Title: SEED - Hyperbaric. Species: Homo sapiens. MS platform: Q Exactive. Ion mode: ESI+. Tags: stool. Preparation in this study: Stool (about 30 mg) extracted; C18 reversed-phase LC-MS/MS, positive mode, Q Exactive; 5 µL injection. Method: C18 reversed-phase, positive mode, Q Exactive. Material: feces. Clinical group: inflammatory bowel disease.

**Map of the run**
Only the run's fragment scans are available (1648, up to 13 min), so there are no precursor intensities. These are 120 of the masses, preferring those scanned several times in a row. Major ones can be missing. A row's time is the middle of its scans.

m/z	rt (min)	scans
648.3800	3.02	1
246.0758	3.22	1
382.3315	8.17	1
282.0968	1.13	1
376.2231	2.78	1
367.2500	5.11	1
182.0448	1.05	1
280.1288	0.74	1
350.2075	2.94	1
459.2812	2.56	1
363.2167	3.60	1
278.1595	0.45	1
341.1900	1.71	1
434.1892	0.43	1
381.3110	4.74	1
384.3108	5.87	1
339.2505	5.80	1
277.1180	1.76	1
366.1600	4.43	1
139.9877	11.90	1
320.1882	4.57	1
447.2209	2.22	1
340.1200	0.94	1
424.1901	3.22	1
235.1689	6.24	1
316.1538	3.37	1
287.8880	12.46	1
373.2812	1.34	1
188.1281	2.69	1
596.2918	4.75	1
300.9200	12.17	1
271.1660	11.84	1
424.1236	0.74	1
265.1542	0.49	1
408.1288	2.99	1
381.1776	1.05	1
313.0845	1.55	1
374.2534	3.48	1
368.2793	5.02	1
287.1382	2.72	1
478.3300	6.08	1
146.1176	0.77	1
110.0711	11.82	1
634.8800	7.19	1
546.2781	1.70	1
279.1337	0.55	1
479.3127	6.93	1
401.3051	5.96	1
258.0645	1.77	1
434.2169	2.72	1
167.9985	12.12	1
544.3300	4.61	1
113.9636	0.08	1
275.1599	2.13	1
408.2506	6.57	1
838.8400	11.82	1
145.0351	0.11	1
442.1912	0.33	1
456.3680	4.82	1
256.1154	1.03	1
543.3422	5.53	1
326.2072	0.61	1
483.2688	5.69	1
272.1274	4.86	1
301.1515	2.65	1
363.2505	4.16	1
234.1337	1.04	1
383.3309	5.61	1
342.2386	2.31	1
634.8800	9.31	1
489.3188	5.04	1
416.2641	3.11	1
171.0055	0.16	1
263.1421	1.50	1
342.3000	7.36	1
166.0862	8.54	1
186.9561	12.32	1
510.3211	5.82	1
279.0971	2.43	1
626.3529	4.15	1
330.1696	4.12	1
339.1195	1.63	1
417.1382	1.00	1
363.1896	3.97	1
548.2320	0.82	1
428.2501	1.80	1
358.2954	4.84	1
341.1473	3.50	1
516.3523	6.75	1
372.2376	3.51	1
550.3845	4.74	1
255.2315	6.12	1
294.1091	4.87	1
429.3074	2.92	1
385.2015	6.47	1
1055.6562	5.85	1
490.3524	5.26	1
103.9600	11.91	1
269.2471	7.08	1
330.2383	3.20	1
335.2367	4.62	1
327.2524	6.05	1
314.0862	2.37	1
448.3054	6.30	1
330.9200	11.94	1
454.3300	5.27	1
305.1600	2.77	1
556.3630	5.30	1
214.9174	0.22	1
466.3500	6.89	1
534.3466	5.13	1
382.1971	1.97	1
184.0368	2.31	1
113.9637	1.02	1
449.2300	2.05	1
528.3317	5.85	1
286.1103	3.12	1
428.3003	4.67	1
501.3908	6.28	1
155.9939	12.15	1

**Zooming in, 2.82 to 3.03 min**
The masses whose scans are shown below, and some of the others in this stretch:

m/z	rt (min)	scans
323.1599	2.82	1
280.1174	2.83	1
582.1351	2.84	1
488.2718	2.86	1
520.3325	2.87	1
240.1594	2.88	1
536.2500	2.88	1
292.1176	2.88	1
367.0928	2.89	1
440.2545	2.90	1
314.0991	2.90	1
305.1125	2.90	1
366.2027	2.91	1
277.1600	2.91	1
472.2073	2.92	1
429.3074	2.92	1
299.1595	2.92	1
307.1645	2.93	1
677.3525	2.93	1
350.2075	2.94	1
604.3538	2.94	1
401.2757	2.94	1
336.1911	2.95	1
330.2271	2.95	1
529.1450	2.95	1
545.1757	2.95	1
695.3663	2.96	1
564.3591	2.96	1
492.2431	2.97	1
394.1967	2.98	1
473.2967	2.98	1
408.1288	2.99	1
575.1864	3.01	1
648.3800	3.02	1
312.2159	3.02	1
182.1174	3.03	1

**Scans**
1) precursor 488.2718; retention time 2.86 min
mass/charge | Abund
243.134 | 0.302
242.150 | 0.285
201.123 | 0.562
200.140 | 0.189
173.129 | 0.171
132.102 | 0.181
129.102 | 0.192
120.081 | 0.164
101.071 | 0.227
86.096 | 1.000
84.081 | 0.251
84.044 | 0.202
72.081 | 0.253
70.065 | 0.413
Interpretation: Ion formula C21H38N5O8+; adduct and structure open.
Fragment ions:
  m/z 70.065 C4H8N+
  m/z 72.081 C4H10N+
  m/z 84.044 C4H6NO+
  m/z 84.081 C5H10N+
  m/z 86.096 C5H12N+
  m/z 101.071 C4H9N2O+
  m/z 120.081 C8H10N+
  m/z 129.102 C6H13N2O+
  m/z 132.102 C6H14NO2+
  m/z 173.129 C8H17N2O2+
  m/z 200.140 C9H18N3O2+
  m/z 201.123 C9H17N2O3+
  m/z 242.150 C11H20N3O3+
  m/z 243.134 C11H19N2O4+

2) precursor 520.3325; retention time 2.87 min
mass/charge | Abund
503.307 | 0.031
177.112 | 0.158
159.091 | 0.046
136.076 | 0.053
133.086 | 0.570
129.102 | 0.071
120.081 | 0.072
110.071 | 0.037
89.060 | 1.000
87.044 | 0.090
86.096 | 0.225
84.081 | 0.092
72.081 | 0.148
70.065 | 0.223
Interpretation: Best ion formula, uncertain: C22H50NO12+. Likely class: Organooxygen compounds.
Fragment ions:
  m/z 87.044 C4H7O2+
  m/z 89.060 C4H9O2+
  m/z 133.086 C6H13O3+
  m/z 177.112 C8H17O4+

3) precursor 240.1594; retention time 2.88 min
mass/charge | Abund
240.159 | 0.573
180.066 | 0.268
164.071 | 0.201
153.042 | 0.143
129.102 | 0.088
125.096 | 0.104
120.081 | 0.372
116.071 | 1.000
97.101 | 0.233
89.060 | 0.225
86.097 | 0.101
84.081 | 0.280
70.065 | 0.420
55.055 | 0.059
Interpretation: Likely formula C13H21NO3 ([M+H]+, ion C13H22NO3+). Likely class: Carboxylic acids and derivatives.
Fragment ions:
  m/z 55.055 C4H7+
  m/z 70.065 C4H8N+
  m/z 84.081 C5H10N+
  m/z 86.097 C5H12N+
  m/z 97.101 C7H13+
  m/z 116.071 C5H10NO2+
  m/z 120.081 C8H10N+
  m/z 125.096 C8H13O+
  m/z 240.159 C13H22NO3+ (precursor)

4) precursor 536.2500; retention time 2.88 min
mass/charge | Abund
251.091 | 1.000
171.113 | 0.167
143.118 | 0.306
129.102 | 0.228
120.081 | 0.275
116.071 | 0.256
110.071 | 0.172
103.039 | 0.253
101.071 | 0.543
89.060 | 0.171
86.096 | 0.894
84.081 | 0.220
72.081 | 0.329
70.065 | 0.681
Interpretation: Best ion formula, uncertain: C28H34N5O6+.
Fragment ions:
  m/z 70.065 C4H8N+
  m/z 72.081 C4H10N+
  m/z 84.081 C5H10N+
  m/z 86.096 C5H12N+
  m/z 101.071 C4H9N2O+
  m/z 103.039 C4H7O3+
  m/z 110.071 C5H8N3+
  m/z 116.071 C5H10NO2+
  m/z 120.081 C8H10N+
  m/z 129.102 C6H13N2O+
  m/z 143.118 C7H15N2O+
  m/z 171.113 C8H15N2O2+
  m/z 251.091 C13H15O5+

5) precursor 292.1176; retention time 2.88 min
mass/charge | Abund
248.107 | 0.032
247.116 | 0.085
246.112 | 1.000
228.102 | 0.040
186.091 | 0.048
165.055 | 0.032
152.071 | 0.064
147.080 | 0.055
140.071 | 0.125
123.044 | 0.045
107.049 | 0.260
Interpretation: Likely formula C15H17NO5 ([M+H]+, ion C15H18NO5+). Likely class: Carboxylic acids and derivatives.
Fragment ions:
  m/z 107.049 C7H7O+
  m/z 123.044 C7H7O2+
  m/z 140.071 C7H10NO2+
  m/z 147.080 C10H11O+
  m/z 152.071 C8H10NO2+
  m/z 186.091 C12H12NO+
  m/z 246.112 C14H16NO3+ (CH2O2 lost)

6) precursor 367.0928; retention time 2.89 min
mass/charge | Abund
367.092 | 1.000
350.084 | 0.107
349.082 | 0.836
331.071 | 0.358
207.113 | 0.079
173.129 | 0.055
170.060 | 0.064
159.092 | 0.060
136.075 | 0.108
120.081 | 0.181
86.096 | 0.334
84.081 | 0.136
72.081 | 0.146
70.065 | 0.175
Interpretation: Neutral losses: H2O to 349.082, 2 H2O to 331.071. Low-mass fragments fit 173.129 C8H17N2O2+, 159.092 C10H11N2+, 120.081 C8H10N+, 86.096 C5H12N+, 84.081 C5H10N+, 72.081 C4H10N+, 70.065 C4H8N+. Formula candidates: C17H17ClN4NaO2+ 0.23; C14H20N2NaO6S+ 0.17.

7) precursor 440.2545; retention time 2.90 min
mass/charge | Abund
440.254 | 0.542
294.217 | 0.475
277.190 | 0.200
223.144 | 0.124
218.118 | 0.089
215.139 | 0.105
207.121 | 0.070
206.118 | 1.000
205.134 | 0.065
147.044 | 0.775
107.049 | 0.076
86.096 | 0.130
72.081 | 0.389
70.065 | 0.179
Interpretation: Level 3: related to the [M+H]+ ion of Dicoumaroyl Spermidine, O=C(C=Cc1ccc(O)cc1)NCCCCNCCCNC(=O)C=Cc1ccc(O)cc1, with +H2 (+2.0157 Da). Likely C25H33N3O4, observed as [M+H]+. The link is tentative.
Fragment ions:
  m/z 72.081 C4H10N+
  m/z 147.044 C9H7O2+
  m/z 205.134 C12H17N2O+
  m/z 206.118 C12H16NO2+
  m/z 223.144 C12H19N2O2+
  m/z 277.190 C16H25N2O2+
  m/z 294.217 C16H28N3O2+
  m/z 440.254 C25H34N3O4+ (precursor)

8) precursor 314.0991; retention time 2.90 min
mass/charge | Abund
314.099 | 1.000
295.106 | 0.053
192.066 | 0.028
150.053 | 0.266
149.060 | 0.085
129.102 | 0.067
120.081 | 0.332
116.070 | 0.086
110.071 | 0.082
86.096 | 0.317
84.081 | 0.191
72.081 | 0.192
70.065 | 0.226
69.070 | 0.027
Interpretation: Elutes with scan 5, and together they fit one molecule, C15H17NO5, as [M+H]+ there and [M+Na]+ here. That would make the ion C15H17NNaO5+.
Fragment ions:
  m/z 69.070 C5H9+
  m/z 70.065 C4H8N+
  m/z 72.081 C4H10N+
  m/z 84.081 C5H10N+
  m/z 86.096 C5H12N+
  m/z 116.070 C5H10NO2+
  m/z 120.081 C8H10N+
  m/z 149.060 C9H9O2+
  m/z 150.053 C6H9NNaO2+
  m/z 192.066 C10H10NO3+
  m/z 314.099 C15H17NNaO5+ (precursor)

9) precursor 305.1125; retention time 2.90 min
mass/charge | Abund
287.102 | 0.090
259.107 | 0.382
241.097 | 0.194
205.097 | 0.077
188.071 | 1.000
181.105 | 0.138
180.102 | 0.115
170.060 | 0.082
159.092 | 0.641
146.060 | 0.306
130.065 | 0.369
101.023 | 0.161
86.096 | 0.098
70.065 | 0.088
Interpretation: C15H16N2O5, seen as [M+H]+. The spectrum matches 2-(3-carboxypropanoylamino)-3-indol-3-ylpropanoic acid, O=C(O)CCC(O)=NC(Cc1c[nH]c2ccccc12)C(=O)O (MSI level 2).
Fragment ions:
  m/z 101.023 C4H5O3+
  m/z 130.065 C9H8N+ indolylmethyl (quinolinium)
  m/z 146.060 C9H8NO+
  m/z 159.092 C10H11N2+ tryptophan immonium
  m/z 170.060 C11H8NO+
  m/z 188.071 C11H10NO2+ (*C(Cc1c[nH]c2ccccc12)C(=O)O)
  m/z 205.097 C11H13N2O2+
  m/z 241.097 C14H13N2O2+ (CH2O2 + H2O lost)
  m/z 259.107 C14H15N2O3+ (CH2O2 lost)
  m/z 287.102 C15H15N2O4+ (H2O lost)

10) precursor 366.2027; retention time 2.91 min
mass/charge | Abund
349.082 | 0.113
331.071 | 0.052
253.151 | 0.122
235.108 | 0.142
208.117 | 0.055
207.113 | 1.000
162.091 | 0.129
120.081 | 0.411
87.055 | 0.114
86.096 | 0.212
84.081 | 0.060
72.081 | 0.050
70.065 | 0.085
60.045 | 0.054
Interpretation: Likely formula C18H27N3O5 ([M+H]+, ion C18H28N3O5+). Likely class: Polypeptides.
Chance of each structure for C18H27N3O5 [M+H]+:
  Ser-Phe-Leu, CC(C)CC(NC(=O)C(Cc1ccccc1)NC(=O)C(N)CO)C(=O)O, p=0.20
  Ser-Phe-Ile, CCC(C)C(NC(=O)C(Cc1ccccc1)NC(=O)C(N)CO)C(=O)O, p=0.14
  something else, p=0.66
Fragment ions:
  m/z 60.045 C2H6NO+
  m/z 70.065 C4H8N+
  m/z 72.081 C4H10N+
  m/z 84.081 C5H10N+
  m/z 86.096 C5H12N+
  m/z 87.055 C3H7N2O+
  m/z 120.081 C8H10N+
  m/z 162.091 C10H12NO+
  m/z 207.113 C11H15N2O2+
  m/z 235.108 C12H15N2O3+

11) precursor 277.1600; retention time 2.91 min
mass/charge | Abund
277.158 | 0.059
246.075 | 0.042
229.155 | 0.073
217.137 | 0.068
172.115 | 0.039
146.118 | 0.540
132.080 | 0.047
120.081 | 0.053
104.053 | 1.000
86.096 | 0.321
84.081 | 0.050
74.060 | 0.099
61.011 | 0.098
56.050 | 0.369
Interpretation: Low-mass fragments fit 86.096 C5H12N+, 84.081 C5H10N+, 74.060 C3H8NO+, 56.050 C3H6N+.

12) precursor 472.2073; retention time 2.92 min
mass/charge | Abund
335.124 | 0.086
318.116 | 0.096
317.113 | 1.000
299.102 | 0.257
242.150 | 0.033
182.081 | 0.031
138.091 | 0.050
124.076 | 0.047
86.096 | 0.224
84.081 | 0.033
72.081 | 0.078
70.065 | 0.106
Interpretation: Best ion formula, uncertain: C24H30N3O7+.
Fragment ions:
  m/z 70.065 C4H8N+
  m/z 72.081 C4H10N+
  m/z 86.096 C5H12N+
  m/z 124.076 C7H10NO+
  m/z 138.091 C8H12NO+
  m/z 299.102 C16H15N2O4+
  m/z 317.113 C16H17N2O5+
  m/z 335.124 C16H19N2O6+

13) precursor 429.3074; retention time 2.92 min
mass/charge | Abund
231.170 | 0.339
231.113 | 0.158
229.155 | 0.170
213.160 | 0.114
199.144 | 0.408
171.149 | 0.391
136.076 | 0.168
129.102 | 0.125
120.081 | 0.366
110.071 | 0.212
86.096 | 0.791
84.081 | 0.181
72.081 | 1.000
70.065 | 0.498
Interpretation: Likely formula C21H40N4O5 ([M+H]+, ion C21H41N4O5+).
Fragment ions:
  m/z 70.065 C4H8N+
  m/z 72.081 C4H10N+
  m/z 84.081 C5H10N+
  m/z 86.096 C5H12N+
  m/z 110.071 C5H8N3+
  m/z 120.081 C8H10N+
  m/z 129.102 C6H13N2O+
  m/z 136.076 C8H10NO+
  m/z 171.149 C9H19N2O+
  m/z 199.144 C10H19N2O2+
  m/z 213.160 C11H21N2O2+
  m/z 229.155 C11H21N2O3+
  m/z 231.113 C13H15N2O2+
  m/z 231.170 C11H23N2O3+

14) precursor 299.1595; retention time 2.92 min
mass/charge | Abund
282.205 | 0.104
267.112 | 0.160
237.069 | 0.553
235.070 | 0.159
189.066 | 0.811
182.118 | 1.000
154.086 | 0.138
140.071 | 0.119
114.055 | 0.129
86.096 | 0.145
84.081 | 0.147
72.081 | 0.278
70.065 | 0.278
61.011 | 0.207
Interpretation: Best ion formula, uncertain: C14H23N2O5+.
Fragment ions:
  m/z 70.065 C4H8N+
  m/z 72.081 C4H10N+
  m/z 84.081 C5H10N+
  m/z 86.096 C5H12N+
  m/z 114.055 C5H8NO2+
  m/z 140.071 C7H10NO2+
  m/z 154.086 C8H12NO2+
  m/z 182.118 C10H16NO2+

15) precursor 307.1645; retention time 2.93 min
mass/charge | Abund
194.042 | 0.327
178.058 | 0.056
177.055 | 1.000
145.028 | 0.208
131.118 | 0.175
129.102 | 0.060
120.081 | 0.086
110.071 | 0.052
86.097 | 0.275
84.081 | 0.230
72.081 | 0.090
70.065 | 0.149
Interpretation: Likely COc1cc(C=CC(=O)NCCCCNC(C)=O)ccc1O or a close isomer (C16H22N2O4, [M+H]+).
Chance of each structure for C16H22N2O4 [M+H]+:
  COc1cc(C=CC(=O)NCCCCNC(C)=O)ccc1O, p=0.14
  COc1cc(C=CC(=O)NCCCCCNC=O)ccc1O (in silico), p=0.04
  something else, p=0.82
Fragment ions:
  m/z 70.065 C4H8N+
  m/z 72.081 C4H10N+
  m/z 84.081 C5H10N+
  m/z 86.097 C5H12N+
  m/z 120.081 C8H10N+
  m/z 129.102 C6H13N2O+
  m/z 131.118 C6H15N2O+
  m/z 145.028 C9H5O2+
  m/z 177.055 C10H9O3+

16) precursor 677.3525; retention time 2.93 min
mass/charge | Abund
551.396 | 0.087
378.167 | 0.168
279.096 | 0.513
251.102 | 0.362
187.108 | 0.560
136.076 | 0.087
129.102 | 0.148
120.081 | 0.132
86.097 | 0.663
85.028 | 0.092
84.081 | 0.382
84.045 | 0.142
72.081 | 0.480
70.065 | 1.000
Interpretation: Low-mass fragments fit 136.076 C8H10NO+, 129.102 C6H13N2O+, 120.081 C8H10N+, 86.097 C5H12N+, 85.028 C4H5O2+, 84.081 C5H10N+, 84.045 C4H6NO+, 72.081 C4H10N+, 70.065 C4H8N+.

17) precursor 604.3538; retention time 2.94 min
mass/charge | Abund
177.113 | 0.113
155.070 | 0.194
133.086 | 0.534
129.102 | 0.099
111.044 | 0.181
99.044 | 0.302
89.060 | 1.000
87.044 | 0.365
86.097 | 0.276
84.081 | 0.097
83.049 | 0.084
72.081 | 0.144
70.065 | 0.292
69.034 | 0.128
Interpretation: Ion formula C26H54NO14+; adduct and structure open.
Fragment ions:
  m/z 69.034 C4H5O+
  m/z 83.049 C5H7O+
  m/z 87.044 C4H7O2+
  m/z 89.060 C4H9O2+
  m/z 99.044 C5H7O2+
  m/z 111.044 C6H7O2+
  m/z 133.086 C6H13O3+
  m/z 155.070 C8H11O3+
  m/z 177.113 C8H17O4+

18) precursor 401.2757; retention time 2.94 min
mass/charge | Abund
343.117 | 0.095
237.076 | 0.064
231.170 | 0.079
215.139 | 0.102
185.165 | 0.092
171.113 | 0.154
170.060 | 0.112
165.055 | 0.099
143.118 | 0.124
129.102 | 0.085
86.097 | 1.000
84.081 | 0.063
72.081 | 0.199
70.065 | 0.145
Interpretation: Likely formula C19H36N4O5 ([M+H]+, ion C19H37N4O5+). Likely class: Polypeptides.
Fragment ions:
  m/z 70.065 C4H8N+
  m/z 72.081 C4H10N+
  m/z 84.081 C5H10N+
  m/z 86.097 C5H12N+
  m/z 129.102 C6H13N2O+
  m/z 143.118 C7H15N2O+
  m/z 165.055 C9H9O3+
  m/z 170.060 C11H8NO+
  m/z 171.113 C8H15N2O2+
  m/z 185.165 C10H21N2O+
  m/z 215.139 C10H19N2O3+
  m/z 231.170 C11H23N2O3+

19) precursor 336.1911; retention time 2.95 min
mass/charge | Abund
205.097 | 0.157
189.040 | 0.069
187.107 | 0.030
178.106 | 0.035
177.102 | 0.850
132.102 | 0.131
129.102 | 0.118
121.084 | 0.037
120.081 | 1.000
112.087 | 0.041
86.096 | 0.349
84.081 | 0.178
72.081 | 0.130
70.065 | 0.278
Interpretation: Likely formula C17H25N3O4 ([M+H]+, ion C17H26N3O4+).
Chance of each structure for C17H25N3O4 [M+H]+:
  Gly-Phe-Leu, CC(C)CC(NC(=O)C(Cc1ccccc1)NC(=O)CN)C(=O)O, p=0.20
  Gly-Phe-Ile, CCC(C)C(NC(=O)C(Cc1ccccc1)NC(=O)CN)C(=O)O, p=0.06
  Phe-Gly-Leu, CC(C)CC(NC(=O)CNC(=O)C(N)Cc1ccccc1)C(=O)O, p=0.03
  something else, p=0.71
Fragment ions:
  m/z 70.065 C4H8N+
  m/z 72.081 C4H10N+
  m/z 84.081 C5H10N+
  m/z 86.096 C5H12N+
  m/z 112.087 C5H10N3+
  m/z 120.081 C8H10N+
  m/z 129.102 C6H13N2O+
  m/z 132.102 C6H14NO2+
  m/z 177.102 C10H13N2O+
  m/z 205.097 C11H13N2O2+

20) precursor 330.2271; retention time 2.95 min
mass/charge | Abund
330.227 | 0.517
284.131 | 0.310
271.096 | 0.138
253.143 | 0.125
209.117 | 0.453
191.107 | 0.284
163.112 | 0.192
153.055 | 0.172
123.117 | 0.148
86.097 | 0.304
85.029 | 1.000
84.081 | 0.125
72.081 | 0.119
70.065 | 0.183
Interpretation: [M+H]+ of CAR 10:1;O, C17H31NO5 (rule-based lipid annotation).
Fragment ions:
  m/z 70.065 C4H8N+
  m/z 72.081 C4H10N+
  m/z 84.081 C5H10N+
  m/z 85.029 C4H5O2+
  m/z 86.097 C5H12N+
  m/z 123.117 C9H15+
  m/z 153.055 C8H9O3+
  m/z 163.112 C11H15O+
  m/z 253.143 C14H21O4+
  m/z 330.227 C17H32NO5+ (precursor)

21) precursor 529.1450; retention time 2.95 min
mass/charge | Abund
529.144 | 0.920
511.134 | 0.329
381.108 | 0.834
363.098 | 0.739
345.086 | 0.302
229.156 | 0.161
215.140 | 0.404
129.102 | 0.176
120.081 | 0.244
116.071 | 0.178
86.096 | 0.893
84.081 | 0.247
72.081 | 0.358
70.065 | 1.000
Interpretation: Neutral losses: H2O to 511.134. Formula candidates: C25H25N2O11+ 0.79. Under C25H25N2O11+: assigned product ions: 511.134 C25H23N2O10+, 381.108 C20H17N2O6+, 363.098 C20H15N2O5+, 345.086 C20H13N2O4+, 129.102 C6H13N2O+, 120.081 C8H10N+, 116.071 C5H10NO2+, 86.096 C5H12N+, 84.081 C5H10N+, 72.081 C4H10N+, 70.065 C4H8N+.

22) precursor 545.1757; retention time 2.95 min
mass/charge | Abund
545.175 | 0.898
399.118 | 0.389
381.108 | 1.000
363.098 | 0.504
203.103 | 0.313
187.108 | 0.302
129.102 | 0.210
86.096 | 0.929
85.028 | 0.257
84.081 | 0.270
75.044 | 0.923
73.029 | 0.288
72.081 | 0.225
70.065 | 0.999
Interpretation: Neutral losses: C6H10O4 to 399.118. Formula candidates: C26H29N2O11+ 0.74. The first would be C26H28N2O11 as [M+H]+. Under C26H29N2O11+: assigned product ions: 399.118 C20H19N2O7+, 381.108 C20H17N2O6+, 363.098 C20H15N2O5+, 203.103 C8H15N2O4+, 187.108 C8H15N2O3+, 129.102 C6H13N2O+, 86.096 C5H12N+, 85.028 C4H5O2+, 84.081 C5H10N+, 75.044 C3H7O2+, 73.029 C3H5O2+, 72.081 C4H10N+, 70.065 C4H8N+.

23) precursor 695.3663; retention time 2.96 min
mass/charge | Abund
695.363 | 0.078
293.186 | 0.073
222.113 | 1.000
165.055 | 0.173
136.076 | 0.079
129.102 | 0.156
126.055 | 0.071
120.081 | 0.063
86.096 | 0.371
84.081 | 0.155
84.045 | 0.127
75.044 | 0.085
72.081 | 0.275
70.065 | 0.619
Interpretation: Tentatively NCCCN(CCCCN(CCCNC(=O)CCc1ccc(O)c(O)c1)C(=O)CCc1ccc(O)c(O)c1)C(=O)CCc1ccc(O)c(O)c1 or a related isomer (C37H50N4O9, [M+H]+).
Chance of each structure for C37H50N4O9 [M+H]+:
  NCCCN(CCCCN(CCCNC(=O)CCc1ccc(O)c(O)c1)C(=O)CCc1ccc(O)c(O)c1)C(=O)CCc1ccc(O)c(O)c1, p=0.21
  O=C(CCc1ccc(O)c(O)c1)NCCCNCCCCN(CCCNC(=O)CCc1ccc(O)c(O)c1)C(=O)CCc1ccc(O)c(O)c1 (in silico), p=0.12
  NCCCNCCCCNCCC(C(=O)CCc1ccc(O)c(O)c1)N(C(=O)CCc1ccc(O)c(O)c1)C(=O)CCc1ccc(O)c(O)c1, p=0.04
  something else, p=0.63
Fragment ions:
  m/z 70.065 C4H8N+
  m/z 72.081 C4H10N+
  m/z 75.044 C3H7O2+
  m/z 84.045 C4H6NO+
  m/z 84.081 C5H10N+
  m/z 86.096 C5H12N+
  m/z 120.081 C8H10N+
  m/z 126.055 C6H8NO2+
  m/z 129.102 C6H13N2O+
  m/z 136.076 C8H10NO+
  m/z 165.055 C9H9O3+
  m/z 222.113 C12H16NO3+
  m/z 293.186 C16H25N2O3+
  m/z 695.363 C37H51N4O9+ (precursor)

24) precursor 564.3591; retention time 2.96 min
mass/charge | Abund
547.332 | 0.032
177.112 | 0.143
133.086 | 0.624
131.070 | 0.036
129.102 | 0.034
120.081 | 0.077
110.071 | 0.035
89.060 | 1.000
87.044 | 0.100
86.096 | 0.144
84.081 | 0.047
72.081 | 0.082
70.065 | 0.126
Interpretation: Ion formula C24H54NO13+; adduct and structure open. Likely class: Organooxygen compounds.
Fragment ions:
  m/z 87.044 C4H7O2+
  m/z 89.060 C4H9O2+
  m/z 133.086 C6H13O3+
  m/z 177.112 C8H17O4+

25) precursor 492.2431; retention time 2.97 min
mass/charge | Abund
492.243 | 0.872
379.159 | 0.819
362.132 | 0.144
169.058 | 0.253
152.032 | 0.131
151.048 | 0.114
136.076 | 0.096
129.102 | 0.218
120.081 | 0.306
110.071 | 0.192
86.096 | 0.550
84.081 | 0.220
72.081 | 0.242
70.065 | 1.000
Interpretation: Likely formula C21H35N5O7 ([M+Na]+, ion C21H35N5NaO7+). This scan alone may not settle the call.
Fragment ions:
  m/z 70.065 C4H8N+
  m/z 72.081 C4H10N+
  m/z 84.081 C5H10N+
  m/z 86.096 C5H12N+
  m/z 110.071 C5H8N3+
  m/z 120.081 C8H10N+
  m/z 129.102 C6H13N2O+
  m/z 136.076 C8H10NO+
  m/z 151.048 C5H8N2NaO2+
  m/z 152.032 C5H7NNaO3+
  m/z 169.058 C5H10N2NaO3+
  m/z 362.132 C15H21N3NaO6+
  m/z 379.159 C15H24N4NaO6+
  m/z 492.243 C21H35N5NaO7+ (precursor)

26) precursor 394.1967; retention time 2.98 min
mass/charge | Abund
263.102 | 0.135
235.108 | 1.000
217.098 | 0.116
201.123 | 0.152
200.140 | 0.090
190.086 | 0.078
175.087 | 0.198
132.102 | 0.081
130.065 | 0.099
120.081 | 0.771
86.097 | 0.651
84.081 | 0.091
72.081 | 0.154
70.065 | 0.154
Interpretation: Likely formula C19H27N3O6 ([M+H]+, ion C19H28N3O6+).
Chance of each structure for C19H27N3O6 [M+H]+:
  Asp-Phe-Ile, CCC(C)C(NC(=O)C(Cc1ccccc1)NC(=O)C(N)CC(=O)O)C(=O)O, p=0.17
  Asp-Ile-Phe, CCC(C)C(NC(=O)C(N)CC(=O)O)C(=O)NC(Cc1ccccc1)C(=O)O, p=0.04
  something else, p=0.79
Fragment ions:
  m/z 70.065 C4H8N+
  m/z 72.081 C4H10N+
  m/z 84.081 C5H10N+
  m/z 86.097 C5H12N+
  m/z 120.081 C8H10N+
  m/z 130.065 C9H8N+
  m/z 132.102 C6H14NO2+
  m/z 175.087 C10H11N2O+
  m/z 190.086 C11H12NO2+
  m/z 200.140 C9H18N3O2+
  m/z 201.123 C9H17N2O3+
  m/z 217.098 C12H13N2O2+
  m/z 235.108 C12H15N2O3+
  m/z 263.102 C13H15N2O4+

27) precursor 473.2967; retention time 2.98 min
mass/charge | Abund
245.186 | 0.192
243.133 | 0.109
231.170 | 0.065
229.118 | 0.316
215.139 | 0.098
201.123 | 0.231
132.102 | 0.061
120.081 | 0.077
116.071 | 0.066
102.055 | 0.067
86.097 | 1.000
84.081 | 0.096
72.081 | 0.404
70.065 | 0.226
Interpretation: Likely formula C22H40N4O7 ([M+H]+, ion C22H41N4O7+).
Fragment ions:
  m/z 70.065 C4H8N+
  m/z 72.081 C4H10N+
  m/z 84.081 C5H10N+
  m/z 86.097 C5H12N+
  m/z 102.055 C4H8NO2+
  m/z 116.071 C5H10NO2+
  m/z 120.081 C8H10N+
  m/z 132.102 C6H14NO2+
  m/z 201.123 C9H17N2O3+
  m/z 215.139 C10H19N2O3+
  m/z 229.118 C10H17N2O4+
  m/z 231.170 C11H23N2O3+
  m/z 243.133 C11H19N2O4+
  m/z 245.186 C12H25N2O3+

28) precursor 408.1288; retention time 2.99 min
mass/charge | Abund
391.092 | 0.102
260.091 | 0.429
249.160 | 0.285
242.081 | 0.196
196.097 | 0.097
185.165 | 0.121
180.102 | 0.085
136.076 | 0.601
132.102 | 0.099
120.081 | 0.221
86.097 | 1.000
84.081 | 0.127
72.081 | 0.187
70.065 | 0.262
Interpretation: Low-mass fragments fit 136.076 C8H10NO+, 132.102 C6H14NO2+, 120.081 C8H10N+, 86.097 C5H12N+, 84.081 C5H10N+, 72.081 C4H10N+, 70.065 C4H8N+.

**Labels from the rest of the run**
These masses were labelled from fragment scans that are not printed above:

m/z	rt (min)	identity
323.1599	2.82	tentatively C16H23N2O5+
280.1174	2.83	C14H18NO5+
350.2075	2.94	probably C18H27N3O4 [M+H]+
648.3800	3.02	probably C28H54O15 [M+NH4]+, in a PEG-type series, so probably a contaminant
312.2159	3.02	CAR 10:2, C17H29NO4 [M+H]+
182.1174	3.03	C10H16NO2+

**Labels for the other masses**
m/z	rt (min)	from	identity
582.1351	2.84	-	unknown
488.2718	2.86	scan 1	C21H38N5O8+
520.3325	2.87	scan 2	tentatively C22H50NO12+
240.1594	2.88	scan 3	probably C13H21NO3 [M+H]+
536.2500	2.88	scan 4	tentatively C28H34N5O6+
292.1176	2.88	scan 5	probably C15H17NO5 [M+H]+
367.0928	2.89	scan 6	unknown
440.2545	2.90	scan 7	probably C25H33N3O4 [M+H]+
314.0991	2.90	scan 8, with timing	probably [M+Na]+ of the molecule that gives 292.1176 (C15H17NO5)
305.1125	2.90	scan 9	putatively 2-(3-carboxypropanoylamino)-3-indol-3-ylpropanoic acid, C15H16N2O5 [M+H]+
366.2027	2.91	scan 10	probably C18H27N3O5 [M+H]+
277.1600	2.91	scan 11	unknown
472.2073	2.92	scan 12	tentatively C24H30N3O7+
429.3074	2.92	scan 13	probably C21H40N4O5 [M+H]+
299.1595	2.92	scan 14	tentatively C14H23N2O5+
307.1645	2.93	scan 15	likely COc1cc(C=CC(=O)NCCCCNC(C)=O)ccc1O or an isomer, C16H22N2O4 [M+H]+
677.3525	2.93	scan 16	unknown
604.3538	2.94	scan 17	C26H54NO14+, in a PEG-type series, so probably a contaminant
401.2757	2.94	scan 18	probably C19H36N4O5 [M+H]+
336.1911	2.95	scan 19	probably C17H25N3O4 [M+H]+
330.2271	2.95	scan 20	CAR 10:1;O, C17H31NO5 [M+H]+
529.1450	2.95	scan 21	unknown
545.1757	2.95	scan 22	unknown
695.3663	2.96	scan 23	tentatively NCCCN(CCCCN(CCCNC(=O)CCc1ccc(O)c(O)c1)C(=O)CCc1ccc(O)c(O)c1)C(=O)CCc1ccc(O)c(O)c1 or an isomer, C37H50N4O9 [M+H]+
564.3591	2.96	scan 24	C24H54NO13+
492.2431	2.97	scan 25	probably C21H35N5O7 [M+Na]+
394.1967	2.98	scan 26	probably C19H27N3O6 [M+H]+
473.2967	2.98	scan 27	probably C22H40N4O7 [M+H]+
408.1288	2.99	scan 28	unknown
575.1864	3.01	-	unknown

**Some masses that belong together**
- At 2.88 min, 2 masses probably come from one molecule, C15H17NO5: 292.1176 [M+H]+ and 314.0991 [M+Na]+.